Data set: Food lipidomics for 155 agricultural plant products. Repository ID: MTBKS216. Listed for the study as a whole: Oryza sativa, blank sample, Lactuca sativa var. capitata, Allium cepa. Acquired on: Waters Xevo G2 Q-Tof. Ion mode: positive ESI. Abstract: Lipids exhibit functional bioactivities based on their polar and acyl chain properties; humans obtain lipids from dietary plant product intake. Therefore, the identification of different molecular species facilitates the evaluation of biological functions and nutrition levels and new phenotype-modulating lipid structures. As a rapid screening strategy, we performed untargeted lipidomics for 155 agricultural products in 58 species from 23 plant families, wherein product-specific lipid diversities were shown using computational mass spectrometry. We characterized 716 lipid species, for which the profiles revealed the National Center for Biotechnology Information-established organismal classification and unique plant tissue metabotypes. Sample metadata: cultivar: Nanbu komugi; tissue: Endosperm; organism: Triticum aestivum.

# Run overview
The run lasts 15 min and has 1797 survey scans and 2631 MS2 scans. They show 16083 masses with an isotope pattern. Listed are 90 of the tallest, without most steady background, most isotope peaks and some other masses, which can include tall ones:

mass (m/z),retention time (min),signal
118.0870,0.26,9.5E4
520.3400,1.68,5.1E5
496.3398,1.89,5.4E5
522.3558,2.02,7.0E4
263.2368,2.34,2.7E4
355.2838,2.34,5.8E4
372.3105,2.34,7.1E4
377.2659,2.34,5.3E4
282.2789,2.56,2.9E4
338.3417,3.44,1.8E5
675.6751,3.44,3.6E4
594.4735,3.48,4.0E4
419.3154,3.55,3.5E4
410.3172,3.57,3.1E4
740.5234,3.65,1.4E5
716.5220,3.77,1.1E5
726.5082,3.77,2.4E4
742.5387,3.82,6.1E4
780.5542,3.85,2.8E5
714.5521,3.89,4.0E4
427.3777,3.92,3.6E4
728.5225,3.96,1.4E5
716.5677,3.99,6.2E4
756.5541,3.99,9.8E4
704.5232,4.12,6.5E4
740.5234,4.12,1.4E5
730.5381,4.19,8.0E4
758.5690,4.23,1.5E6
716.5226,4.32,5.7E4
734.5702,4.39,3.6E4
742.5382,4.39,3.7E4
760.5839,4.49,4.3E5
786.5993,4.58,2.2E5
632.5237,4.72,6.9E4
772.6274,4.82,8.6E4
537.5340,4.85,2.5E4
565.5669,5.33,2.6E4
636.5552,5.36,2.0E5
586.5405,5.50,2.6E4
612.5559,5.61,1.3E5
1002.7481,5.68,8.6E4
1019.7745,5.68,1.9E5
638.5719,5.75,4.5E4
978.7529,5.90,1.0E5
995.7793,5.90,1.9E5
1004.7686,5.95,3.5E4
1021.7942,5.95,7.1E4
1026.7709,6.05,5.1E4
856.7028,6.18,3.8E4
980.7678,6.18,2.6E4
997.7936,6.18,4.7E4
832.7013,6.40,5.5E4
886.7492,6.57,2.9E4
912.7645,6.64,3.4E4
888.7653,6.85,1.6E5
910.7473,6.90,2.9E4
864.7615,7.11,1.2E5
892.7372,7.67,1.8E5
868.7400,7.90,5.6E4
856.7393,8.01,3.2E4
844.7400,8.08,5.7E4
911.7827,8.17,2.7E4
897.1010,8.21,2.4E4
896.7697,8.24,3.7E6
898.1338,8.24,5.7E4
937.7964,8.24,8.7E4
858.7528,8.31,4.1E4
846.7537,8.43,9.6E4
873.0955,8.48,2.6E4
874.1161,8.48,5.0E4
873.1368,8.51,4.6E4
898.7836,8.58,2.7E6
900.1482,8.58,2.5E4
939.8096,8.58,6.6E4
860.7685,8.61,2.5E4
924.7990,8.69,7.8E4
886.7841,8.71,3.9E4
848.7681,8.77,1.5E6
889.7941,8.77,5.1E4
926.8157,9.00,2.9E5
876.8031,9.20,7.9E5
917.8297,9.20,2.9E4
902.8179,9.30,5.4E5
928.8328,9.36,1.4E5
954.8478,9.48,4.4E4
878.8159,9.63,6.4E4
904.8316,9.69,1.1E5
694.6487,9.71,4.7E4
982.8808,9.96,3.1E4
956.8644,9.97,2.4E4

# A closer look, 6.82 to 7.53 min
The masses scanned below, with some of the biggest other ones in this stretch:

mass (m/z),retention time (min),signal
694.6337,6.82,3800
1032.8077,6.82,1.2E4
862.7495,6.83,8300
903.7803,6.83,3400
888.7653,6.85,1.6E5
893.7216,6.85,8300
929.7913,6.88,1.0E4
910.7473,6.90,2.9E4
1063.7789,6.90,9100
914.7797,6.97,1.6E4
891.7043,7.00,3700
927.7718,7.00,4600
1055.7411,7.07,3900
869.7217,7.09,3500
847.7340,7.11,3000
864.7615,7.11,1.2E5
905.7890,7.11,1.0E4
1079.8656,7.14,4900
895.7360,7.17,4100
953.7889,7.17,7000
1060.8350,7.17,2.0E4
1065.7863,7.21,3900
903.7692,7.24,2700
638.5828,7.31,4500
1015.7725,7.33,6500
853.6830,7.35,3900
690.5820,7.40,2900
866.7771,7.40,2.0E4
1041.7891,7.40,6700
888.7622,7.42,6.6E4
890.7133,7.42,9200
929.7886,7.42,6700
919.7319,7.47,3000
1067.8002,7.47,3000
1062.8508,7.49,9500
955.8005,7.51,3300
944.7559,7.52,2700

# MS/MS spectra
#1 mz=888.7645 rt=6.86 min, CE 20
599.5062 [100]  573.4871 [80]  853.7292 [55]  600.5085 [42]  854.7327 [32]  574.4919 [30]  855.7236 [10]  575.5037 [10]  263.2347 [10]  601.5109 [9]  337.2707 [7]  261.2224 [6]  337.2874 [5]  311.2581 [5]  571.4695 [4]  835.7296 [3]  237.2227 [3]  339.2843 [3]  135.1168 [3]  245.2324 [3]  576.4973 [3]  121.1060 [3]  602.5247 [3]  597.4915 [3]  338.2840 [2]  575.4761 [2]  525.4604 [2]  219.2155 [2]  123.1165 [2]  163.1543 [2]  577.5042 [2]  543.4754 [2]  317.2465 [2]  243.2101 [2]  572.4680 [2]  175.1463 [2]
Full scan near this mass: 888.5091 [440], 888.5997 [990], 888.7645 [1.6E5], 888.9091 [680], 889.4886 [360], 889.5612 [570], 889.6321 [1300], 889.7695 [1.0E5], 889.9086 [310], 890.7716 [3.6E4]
C55H102NO7+; most likely C55H98O7 as [M+NH4]+. No structure assigned. (p = 0.98).
Fragment ions:
261.2224 = C18H29O+
263.2347 = C18H31O+
311.2581 = C19H35O3+
337.2874 = C25H37+
571.4695 = C37H63O4+
573.4871 = C37H65O4+
575.5037 = C37H67O4+
599.5062 = C39H67O4+
853.7292 = C55H97O6+

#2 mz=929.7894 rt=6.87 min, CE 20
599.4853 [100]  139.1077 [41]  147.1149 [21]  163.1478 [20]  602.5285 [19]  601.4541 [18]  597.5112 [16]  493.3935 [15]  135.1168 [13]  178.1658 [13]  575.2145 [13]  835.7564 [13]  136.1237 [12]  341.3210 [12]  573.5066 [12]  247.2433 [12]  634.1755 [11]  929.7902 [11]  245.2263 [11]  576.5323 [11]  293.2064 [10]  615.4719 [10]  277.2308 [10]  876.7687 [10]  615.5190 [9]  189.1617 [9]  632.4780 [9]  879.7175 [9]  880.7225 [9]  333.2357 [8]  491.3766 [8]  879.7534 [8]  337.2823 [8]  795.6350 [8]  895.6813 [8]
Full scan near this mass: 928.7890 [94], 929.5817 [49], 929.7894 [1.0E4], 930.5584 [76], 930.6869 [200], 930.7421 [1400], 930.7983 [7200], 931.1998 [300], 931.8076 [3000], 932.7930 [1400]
Best ion formula, uncertain: C57H105N2O7+. Another ion of the same compound would help confirm this. (p = 0.71).
Fragment ions:
135.1168 = C10H15+
163.1478 = C12H19+
245.2263 = C18H29+
247.2433 = C18H31+
293.2064 = C13H29N2O5+
333.2357 = C16H33N2O5+
337.2823 = C20H37N2O2+
341.3210 = C25H41+
573.5066 = C34H69O6+
576.5323 = C37H70NO3+
597.5112 = C36H69O6+
599.4853 = C35H67O7+
601.4541 = C36H61N2O5+
615.4719 = C37H63N2O5+
615.5190 = C36H71O7+
876.7687 = C54H102NO7+
879.7534 = C56H99N2O5+
929.7902 = C57H105N2O7+ precursor

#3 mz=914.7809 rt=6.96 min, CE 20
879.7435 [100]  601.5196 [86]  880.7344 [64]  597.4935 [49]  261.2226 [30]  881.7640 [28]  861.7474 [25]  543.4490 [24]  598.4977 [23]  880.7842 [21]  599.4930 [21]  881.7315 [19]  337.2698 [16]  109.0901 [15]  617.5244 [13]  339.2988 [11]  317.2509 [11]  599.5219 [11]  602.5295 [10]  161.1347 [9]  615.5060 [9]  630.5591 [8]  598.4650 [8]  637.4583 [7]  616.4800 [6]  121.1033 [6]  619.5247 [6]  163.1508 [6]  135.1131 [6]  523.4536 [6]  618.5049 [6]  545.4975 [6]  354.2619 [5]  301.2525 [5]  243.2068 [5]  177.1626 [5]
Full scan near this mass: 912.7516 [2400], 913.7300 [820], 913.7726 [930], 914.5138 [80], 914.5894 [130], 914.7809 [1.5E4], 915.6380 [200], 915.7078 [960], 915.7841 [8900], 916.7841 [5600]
Best ion formula, uncertain: C57H104NO7+. (p = 0.55).
Fragment ions:
177.1626 = C13H21+
261.2226 = C18H29O+
301.2525 = C21H33O+
354.2619 = C20H36NO4+
523.4536 = C36H59O2+
545.4975 = C36H65O3+
598.4650 = C34H64NO7+
599.5219 = C36H71O6+
601.5196 = C39H69O4+
618.5049 = C38H68NO5+
619.5247 = C39H71O5+
861.7474 = C54H101O7+
879.7435 = C57H99O6+
880.7344 = C56H98NO6+

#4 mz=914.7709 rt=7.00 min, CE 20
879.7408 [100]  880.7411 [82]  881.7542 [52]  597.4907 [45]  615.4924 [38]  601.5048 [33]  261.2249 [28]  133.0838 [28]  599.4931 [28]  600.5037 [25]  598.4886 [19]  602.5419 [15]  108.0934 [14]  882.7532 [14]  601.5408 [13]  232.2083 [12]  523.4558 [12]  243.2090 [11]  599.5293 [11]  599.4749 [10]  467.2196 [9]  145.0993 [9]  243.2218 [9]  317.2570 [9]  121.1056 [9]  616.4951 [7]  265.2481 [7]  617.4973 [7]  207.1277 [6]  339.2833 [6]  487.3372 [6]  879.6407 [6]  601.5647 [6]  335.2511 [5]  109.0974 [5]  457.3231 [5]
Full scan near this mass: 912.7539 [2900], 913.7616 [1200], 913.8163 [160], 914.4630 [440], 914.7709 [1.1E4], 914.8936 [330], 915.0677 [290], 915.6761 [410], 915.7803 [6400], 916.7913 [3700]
Best ion formula, uncertain: C57H102NO7+. The selected precursor is its M+2 isotope peak. (p = 0.53)

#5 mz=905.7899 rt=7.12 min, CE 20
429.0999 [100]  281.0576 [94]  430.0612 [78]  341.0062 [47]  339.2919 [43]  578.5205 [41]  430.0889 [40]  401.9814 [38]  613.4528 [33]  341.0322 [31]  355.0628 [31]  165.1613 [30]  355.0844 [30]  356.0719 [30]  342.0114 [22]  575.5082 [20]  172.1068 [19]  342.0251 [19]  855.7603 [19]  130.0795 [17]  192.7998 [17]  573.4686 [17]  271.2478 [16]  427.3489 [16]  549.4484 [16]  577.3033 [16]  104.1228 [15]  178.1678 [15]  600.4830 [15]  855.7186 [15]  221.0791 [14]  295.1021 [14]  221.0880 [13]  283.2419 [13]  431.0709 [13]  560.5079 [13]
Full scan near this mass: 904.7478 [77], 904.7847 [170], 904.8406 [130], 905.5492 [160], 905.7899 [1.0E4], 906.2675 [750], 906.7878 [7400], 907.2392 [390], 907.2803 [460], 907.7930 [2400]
Best ion formula, uncertain: C55H105N2O7+. Another ion of the same compound would help confirm this.

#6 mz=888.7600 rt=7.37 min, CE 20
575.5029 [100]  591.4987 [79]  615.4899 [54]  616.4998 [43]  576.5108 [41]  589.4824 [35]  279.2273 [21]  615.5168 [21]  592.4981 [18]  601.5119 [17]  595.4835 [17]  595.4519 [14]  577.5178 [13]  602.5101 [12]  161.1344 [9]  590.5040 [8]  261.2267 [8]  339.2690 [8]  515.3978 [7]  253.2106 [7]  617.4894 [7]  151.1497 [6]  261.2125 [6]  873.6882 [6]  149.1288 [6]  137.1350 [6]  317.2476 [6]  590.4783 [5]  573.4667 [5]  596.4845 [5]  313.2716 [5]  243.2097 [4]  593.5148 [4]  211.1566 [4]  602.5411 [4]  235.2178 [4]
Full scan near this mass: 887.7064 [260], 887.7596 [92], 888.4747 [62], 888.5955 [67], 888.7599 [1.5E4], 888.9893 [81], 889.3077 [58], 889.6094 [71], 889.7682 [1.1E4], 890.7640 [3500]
Ion formula C53H103NNaO7+; adduct and structure open. Another ion of the same compound would help confirm this. (p = 0.94).
Fragment ions:
279.2273 = C16H32NaO2+
313.2716 = C19H37O3+
339.2690 = C24H35O+
515.3978 = C29H55O7+
589.4824 = C35H66NaO5+
590.4783 = C34H65NNaO5+
590.5040 = C33H68NO7+
592.4981 = C36H66NO5+
601.5119 = C37H70NaO4+
602.5101 = C36H69NNaO4+
615.5168 = C36H71O7+

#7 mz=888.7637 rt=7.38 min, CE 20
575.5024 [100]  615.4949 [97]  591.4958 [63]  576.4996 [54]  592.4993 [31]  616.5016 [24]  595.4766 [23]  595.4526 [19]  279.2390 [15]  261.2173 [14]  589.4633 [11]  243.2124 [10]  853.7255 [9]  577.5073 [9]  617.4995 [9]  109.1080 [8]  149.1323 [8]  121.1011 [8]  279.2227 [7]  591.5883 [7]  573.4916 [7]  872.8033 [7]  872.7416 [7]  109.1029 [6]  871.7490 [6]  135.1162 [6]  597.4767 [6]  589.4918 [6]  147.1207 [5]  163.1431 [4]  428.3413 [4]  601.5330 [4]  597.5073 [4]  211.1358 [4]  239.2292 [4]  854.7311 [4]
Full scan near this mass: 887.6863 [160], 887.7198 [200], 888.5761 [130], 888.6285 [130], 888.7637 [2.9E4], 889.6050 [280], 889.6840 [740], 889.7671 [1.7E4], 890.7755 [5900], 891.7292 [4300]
Ion formula C53H103NNaO7+; adduct and structure open. Another ion of the same compound would help confirm this. (p = 0.95).
Fragment ions:
121.1011 = C9H13+
135.1162 = C10H15+
149.1323 = C11H17+
243.2124 = C18H27+
261.2173 = C16H30NaO+
597.4767 = C35H65O7+
615.4949 = C37H68NaO5+

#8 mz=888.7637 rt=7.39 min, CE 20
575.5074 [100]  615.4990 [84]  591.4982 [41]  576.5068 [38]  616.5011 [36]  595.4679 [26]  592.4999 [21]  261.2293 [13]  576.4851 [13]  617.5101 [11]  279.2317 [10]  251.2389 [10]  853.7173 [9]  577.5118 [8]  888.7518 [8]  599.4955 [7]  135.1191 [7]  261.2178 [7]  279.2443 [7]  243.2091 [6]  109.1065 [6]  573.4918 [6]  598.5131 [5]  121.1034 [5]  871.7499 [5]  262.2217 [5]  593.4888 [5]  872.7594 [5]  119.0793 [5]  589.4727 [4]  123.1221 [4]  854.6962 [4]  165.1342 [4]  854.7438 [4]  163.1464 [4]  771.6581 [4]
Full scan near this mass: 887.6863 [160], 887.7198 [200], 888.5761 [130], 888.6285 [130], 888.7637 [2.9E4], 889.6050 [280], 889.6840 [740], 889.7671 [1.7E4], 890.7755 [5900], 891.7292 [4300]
Ion formula C53H103NNaO7+; adduct and structure open. Another ion of the same compound would help confirm this. (p = 0.95).
Fragment ions:
251.2389 = C17H31O+
261.2178 = C16H30NaO+
575.5074 = C37H67O4+
576.4851 = C32H66NO7+
598.5131 = C37H69NNaO3+
615.4990 = C37H68NaO5+
617.5101 = C37H70NaO5+

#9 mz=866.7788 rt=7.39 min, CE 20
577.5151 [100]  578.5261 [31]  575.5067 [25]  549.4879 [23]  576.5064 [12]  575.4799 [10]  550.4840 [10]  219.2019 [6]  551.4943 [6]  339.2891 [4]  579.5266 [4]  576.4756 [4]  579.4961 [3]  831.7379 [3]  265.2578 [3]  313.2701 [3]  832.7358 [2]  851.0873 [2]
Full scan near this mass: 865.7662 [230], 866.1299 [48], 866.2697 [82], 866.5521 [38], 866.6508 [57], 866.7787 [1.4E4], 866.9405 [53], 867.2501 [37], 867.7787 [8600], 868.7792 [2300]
C53H104NO7+; most likely C53H100O7 as [M+NH4]+. No structure assigned. (p = 0.97).
Fragment ions:
339.2891 = C21H39O3+
549.4879 = C35H65O4+
550.4840 = C34H64NO4+
577.5151 = C37H69O4+

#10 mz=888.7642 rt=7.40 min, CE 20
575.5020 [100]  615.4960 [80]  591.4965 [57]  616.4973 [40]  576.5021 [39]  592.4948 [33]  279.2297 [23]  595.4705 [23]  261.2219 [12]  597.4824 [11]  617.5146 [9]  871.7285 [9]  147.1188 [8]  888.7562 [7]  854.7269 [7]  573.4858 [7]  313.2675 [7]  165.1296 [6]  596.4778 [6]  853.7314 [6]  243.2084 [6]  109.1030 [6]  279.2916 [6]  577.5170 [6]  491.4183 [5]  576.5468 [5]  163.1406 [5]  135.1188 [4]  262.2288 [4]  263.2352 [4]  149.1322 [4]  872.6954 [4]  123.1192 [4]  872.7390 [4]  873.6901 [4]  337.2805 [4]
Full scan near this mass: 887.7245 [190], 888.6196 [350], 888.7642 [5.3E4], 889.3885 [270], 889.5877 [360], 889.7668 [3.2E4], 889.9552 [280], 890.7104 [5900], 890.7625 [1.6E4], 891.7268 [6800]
Ion formula C53H103NNaO7+; adduct and structure open. Another ion of the same compound would help confirm this. (p = 0.94).
Fragment ions:
261.2219 = C18H29O+
573.4858 = C35H66NaO4+
576.5021 = C36H66NO4+
615.4960 = C37H68NaO5+
617.5146 = C37H70NaO5+
888.7562 = C53H103NNaO7+ precursor

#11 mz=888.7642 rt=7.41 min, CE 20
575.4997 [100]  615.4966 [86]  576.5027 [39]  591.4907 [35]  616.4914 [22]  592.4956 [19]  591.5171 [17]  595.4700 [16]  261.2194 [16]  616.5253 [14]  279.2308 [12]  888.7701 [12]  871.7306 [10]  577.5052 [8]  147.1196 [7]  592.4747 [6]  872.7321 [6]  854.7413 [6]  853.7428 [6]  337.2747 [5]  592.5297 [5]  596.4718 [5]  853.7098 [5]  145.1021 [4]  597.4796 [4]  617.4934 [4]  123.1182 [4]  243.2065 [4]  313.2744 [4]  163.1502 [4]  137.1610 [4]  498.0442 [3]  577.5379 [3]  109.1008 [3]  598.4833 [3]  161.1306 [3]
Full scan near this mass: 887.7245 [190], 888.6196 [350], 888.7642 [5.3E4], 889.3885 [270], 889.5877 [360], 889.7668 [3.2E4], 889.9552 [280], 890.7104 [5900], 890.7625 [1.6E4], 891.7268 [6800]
Ion formula C53H103NNaO7+; adduct and structure open. Another ion of the same compound would help confirm this. (p = 0.95).
Fragment ions:
145.1021 = C11H13+
337.2747 = C21H37O3+
591.5171 = C34H71O7+
615.4966 = C37H68NaO5+
616.4914 = C36H67NNaO5+
616.5253 = C37H71NNaO4+
871.7306 = C53H100NaO7+
872.7321 = C52H99NNaO7+
888.7701 = C53H103NNaO7+ precursor

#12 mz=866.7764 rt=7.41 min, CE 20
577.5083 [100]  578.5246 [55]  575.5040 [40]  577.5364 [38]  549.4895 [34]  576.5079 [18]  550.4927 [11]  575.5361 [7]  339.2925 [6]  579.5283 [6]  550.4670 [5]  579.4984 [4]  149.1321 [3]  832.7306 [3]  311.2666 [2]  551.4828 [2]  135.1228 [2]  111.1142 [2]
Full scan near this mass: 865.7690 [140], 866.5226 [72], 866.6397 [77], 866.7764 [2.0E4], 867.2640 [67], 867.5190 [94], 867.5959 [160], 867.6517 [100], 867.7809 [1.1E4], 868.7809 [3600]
Ion formula C53H104NO7+; adduct and structure open. (p = 1.00).
Fragment ions:
549.4895 = C35H65O4+
550.4670 = C30H64NO7+
575.5361 = C38H71O3+
579.4984 = C36H67O5+

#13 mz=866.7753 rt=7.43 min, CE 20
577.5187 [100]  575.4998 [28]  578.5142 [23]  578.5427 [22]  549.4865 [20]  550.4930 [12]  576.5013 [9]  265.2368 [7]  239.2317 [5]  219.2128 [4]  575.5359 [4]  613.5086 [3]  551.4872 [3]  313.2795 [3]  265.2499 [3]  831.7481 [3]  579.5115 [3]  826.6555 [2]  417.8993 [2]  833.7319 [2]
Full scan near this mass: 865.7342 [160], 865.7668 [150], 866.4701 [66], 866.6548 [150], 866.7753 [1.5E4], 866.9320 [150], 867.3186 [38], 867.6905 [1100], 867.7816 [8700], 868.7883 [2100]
Ion formula C53H104NO7+; adduct and structure open. (p = 0.97). Class: Glycerolipids.
Fragment ions:
549.4865 = C35H65O4+
577.5187 = C37H69O4+
578.5142 = C36H68NO4+

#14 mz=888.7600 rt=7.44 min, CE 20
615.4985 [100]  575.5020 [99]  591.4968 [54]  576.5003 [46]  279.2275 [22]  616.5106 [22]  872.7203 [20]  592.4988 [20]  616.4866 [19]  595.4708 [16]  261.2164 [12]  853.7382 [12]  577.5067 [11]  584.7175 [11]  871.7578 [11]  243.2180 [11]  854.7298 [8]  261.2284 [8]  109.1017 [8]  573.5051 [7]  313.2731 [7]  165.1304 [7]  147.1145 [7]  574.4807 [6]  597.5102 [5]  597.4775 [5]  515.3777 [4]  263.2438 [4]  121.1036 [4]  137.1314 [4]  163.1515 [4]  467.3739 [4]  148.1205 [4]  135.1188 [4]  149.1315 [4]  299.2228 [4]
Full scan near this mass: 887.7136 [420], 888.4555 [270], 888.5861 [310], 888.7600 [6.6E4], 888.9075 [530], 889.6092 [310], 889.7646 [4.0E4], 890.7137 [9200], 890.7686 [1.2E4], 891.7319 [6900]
Ion formula C53H103NNaO7+; adduct and structure open. Another ion of the same compound would help confirm this. (p = 0.95).
Fragment ions:
109.1017 = C8H13+
279.2275 = C16H32NaO2+
313.2731 = C19H37O3+
573.5051 = C34H69O6+
574.4807 = C34H65NNaO4+
615.4985 = C37H68NaO5+
616.4866 = C36H67NNaO5+
616.5106 = C35H70NO7+

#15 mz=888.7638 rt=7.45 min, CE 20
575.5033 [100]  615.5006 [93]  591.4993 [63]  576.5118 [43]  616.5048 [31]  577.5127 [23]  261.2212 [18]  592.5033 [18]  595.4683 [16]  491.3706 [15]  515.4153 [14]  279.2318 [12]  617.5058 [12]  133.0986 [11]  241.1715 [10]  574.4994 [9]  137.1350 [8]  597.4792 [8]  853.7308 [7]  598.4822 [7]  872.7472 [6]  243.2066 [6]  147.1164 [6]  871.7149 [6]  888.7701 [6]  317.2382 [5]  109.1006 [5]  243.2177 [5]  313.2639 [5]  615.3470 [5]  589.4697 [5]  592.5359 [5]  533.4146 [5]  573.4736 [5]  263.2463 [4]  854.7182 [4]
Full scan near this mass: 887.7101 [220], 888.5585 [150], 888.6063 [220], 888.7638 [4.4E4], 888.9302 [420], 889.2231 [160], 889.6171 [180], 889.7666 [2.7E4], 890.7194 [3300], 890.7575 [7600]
Ion formula C53H103NNaO7+; adduct and structure open. Another ion of the same compound would help confirm this. (p = 0.95).
Fragment ions:
109.1006 = C8H13+
147.1164 = C11H15+
491.3706 = C28H52NaO5+
533.4146 = C31H58NaO5+
573.4736 = C33H65O7+
574.4994 = C33H68NO6+
577.5127 = C35H70NaO4+
615.5006 = C37H68NaO5+
888.7701 = C53H103NNaO7+ precursor

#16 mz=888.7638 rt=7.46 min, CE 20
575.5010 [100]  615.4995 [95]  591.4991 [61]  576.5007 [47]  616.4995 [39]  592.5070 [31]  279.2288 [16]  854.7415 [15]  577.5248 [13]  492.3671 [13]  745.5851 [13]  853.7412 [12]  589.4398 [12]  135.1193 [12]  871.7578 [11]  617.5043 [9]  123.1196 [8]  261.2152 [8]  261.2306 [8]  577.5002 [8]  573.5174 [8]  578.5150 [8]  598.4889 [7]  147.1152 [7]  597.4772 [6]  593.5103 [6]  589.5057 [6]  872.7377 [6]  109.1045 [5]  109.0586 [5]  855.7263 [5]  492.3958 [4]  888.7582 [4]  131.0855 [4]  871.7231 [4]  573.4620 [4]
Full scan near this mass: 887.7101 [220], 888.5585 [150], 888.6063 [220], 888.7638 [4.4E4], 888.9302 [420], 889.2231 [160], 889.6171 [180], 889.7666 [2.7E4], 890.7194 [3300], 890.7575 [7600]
Ion formula C53H103NNaO7+; adduct and structure open. Another ion of the same compound would help confirm this. (p = 0.95).
Fragment ions:
279.2288 = C16H32NaO2+
492.3671 = C27H51NNaO5+
573.5174 = C36H70NaO3+
577.5002 = C33H69O7+
589.4398 = C34H62NaO6+
589.5057 = C34H69O7+
597.4772 = C35H65O7+
615.4995 = C37H68NaO5+
872.7377 = C52H99NNaO7+
888.7582 = C53H103NNaO7+ precursor

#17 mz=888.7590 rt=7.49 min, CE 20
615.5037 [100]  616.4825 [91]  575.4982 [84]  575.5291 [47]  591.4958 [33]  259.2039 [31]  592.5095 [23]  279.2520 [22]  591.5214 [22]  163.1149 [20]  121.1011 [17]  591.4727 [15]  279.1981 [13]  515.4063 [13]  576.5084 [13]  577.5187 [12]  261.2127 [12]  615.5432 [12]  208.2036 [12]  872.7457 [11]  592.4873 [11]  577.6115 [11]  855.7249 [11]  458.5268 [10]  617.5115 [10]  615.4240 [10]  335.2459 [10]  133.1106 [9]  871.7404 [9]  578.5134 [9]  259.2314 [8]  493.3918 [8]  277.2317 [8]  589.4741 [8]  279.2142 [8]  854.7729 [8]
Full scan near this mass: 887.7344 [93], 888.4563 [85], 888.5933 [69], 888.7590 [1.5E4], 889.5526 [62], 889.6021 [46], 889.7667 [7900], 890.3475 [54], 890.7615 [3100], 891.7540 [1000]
Ion formula C53H103NNaO7+; adduct and structure open. Another ion of the same compound would help confirm this. (p = 0.93).
Fragment ions:
121.1011 = C9H13+
208.2036 = C12H27NNa+
279.2142 = C14H31O5+
493.3918 = C30H53O5+
515.4063 = C31H56NaO4+
575.4982 = C35H68NaO4+
591.5214 = C34H71O7+
592.4873 = C34H67NNaO5+
617.5115 = C37H70NaO5+
871.7404 = C53H100NaO7+

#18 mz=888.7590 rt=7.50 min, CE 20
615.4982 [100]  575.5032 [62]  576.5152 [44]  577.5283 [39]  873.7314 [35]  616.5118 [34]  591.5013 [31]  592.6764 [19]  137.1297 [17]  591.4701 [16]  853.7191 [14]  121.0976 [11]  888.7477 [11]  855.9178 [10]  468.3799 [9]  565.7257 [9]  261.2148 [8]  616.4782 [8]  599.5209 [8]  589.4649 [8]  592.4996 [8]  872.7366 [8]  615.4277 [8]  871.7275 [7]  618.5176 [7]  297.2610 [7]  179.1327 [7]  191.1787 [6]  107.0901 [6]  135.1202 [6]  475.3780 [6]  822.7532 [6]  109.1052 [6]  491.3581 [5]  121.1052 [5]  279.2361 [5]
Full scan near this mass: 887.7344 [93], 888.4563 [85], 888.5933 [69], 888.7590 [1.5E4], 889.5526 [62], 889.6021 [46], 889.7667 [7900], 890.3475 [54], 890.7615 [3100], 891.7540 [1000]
Ion formula C53H103NNaO7+; adduct and structure open. Another ion of the same compound would help confirm this. (p = 0.93).
Fragment ions:
191.1787 = C14H23+
576.5152 = C33H70NO6+
591.5013 = C37H67O5+
592.6764 = C41H86N+
599.5209 = C36H71O6+
615.4982 = C37H68NaO5+
616.5118 = C35H70NO7+
872.7366 = C52H99NNaO7+

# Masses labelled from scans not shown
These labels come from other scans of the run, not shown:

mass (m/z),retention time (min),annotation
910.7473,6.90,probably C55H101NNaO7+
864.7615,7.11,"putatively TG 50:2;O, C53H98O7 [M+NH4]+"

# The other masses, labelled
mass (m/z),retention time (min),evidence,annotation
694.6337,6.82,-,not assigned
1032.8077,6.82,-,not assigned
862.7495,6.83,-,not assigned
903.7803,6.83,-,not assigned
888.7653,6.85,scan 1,probably C55H98O7 [M+NH4]+
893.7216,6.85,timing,probably [M+Na]+ of the molecule that gives 888.7653 (C55H98O7)
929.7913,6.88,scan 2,tentatively C57H105N2O7+
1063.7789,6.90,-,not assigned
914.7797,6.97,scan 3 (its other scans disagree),tentatively C57H104NO7+
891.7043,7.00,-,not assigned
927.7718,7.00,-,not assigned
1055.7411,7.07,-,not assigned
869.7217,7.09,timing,probably [M+Na]+ of the molecule that gives 864.7615 (putatively TG 50:2;O)
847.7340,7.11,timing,probably [M+H]+ of the molecule that gives 864.7615 (putatively TG 50:2;O)
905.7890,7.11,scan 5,tentatively C55H105N2O7+
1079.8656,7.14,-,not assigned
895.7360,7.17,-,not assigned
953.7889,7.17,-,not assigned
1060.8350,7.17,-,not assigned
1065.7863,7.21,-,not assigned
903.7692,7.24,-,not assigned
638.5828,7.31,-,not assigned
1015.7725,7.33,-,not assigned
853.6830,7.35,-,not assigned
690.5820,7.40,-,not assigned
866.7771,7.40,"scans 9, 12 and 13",probably C53H100O7 [M+NH4]+
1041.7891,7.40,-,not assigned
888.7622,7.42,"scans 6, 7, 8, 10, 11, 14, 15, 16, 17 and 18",probably C53H103NNaO7+
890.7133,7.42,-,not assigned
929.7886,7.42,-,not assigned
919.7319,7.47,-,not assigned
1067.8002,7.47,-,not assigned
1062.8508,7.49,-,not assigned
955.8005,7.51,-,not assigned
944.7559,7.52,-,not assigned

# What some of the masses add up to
- At 6.85 min, 2 masses probably come from one molecule, C55H98O7: 888.7653 [M+NH4]+ and 893.7216 [M+Na]+.
- At 7.11 min, 3 masses probably come from one molecule, putatively TG 50:2;O (C53H98O7): 864.7615 [M+NH4]+, 847.7340 [M+H]+ and 869.7217 [M+Na]+.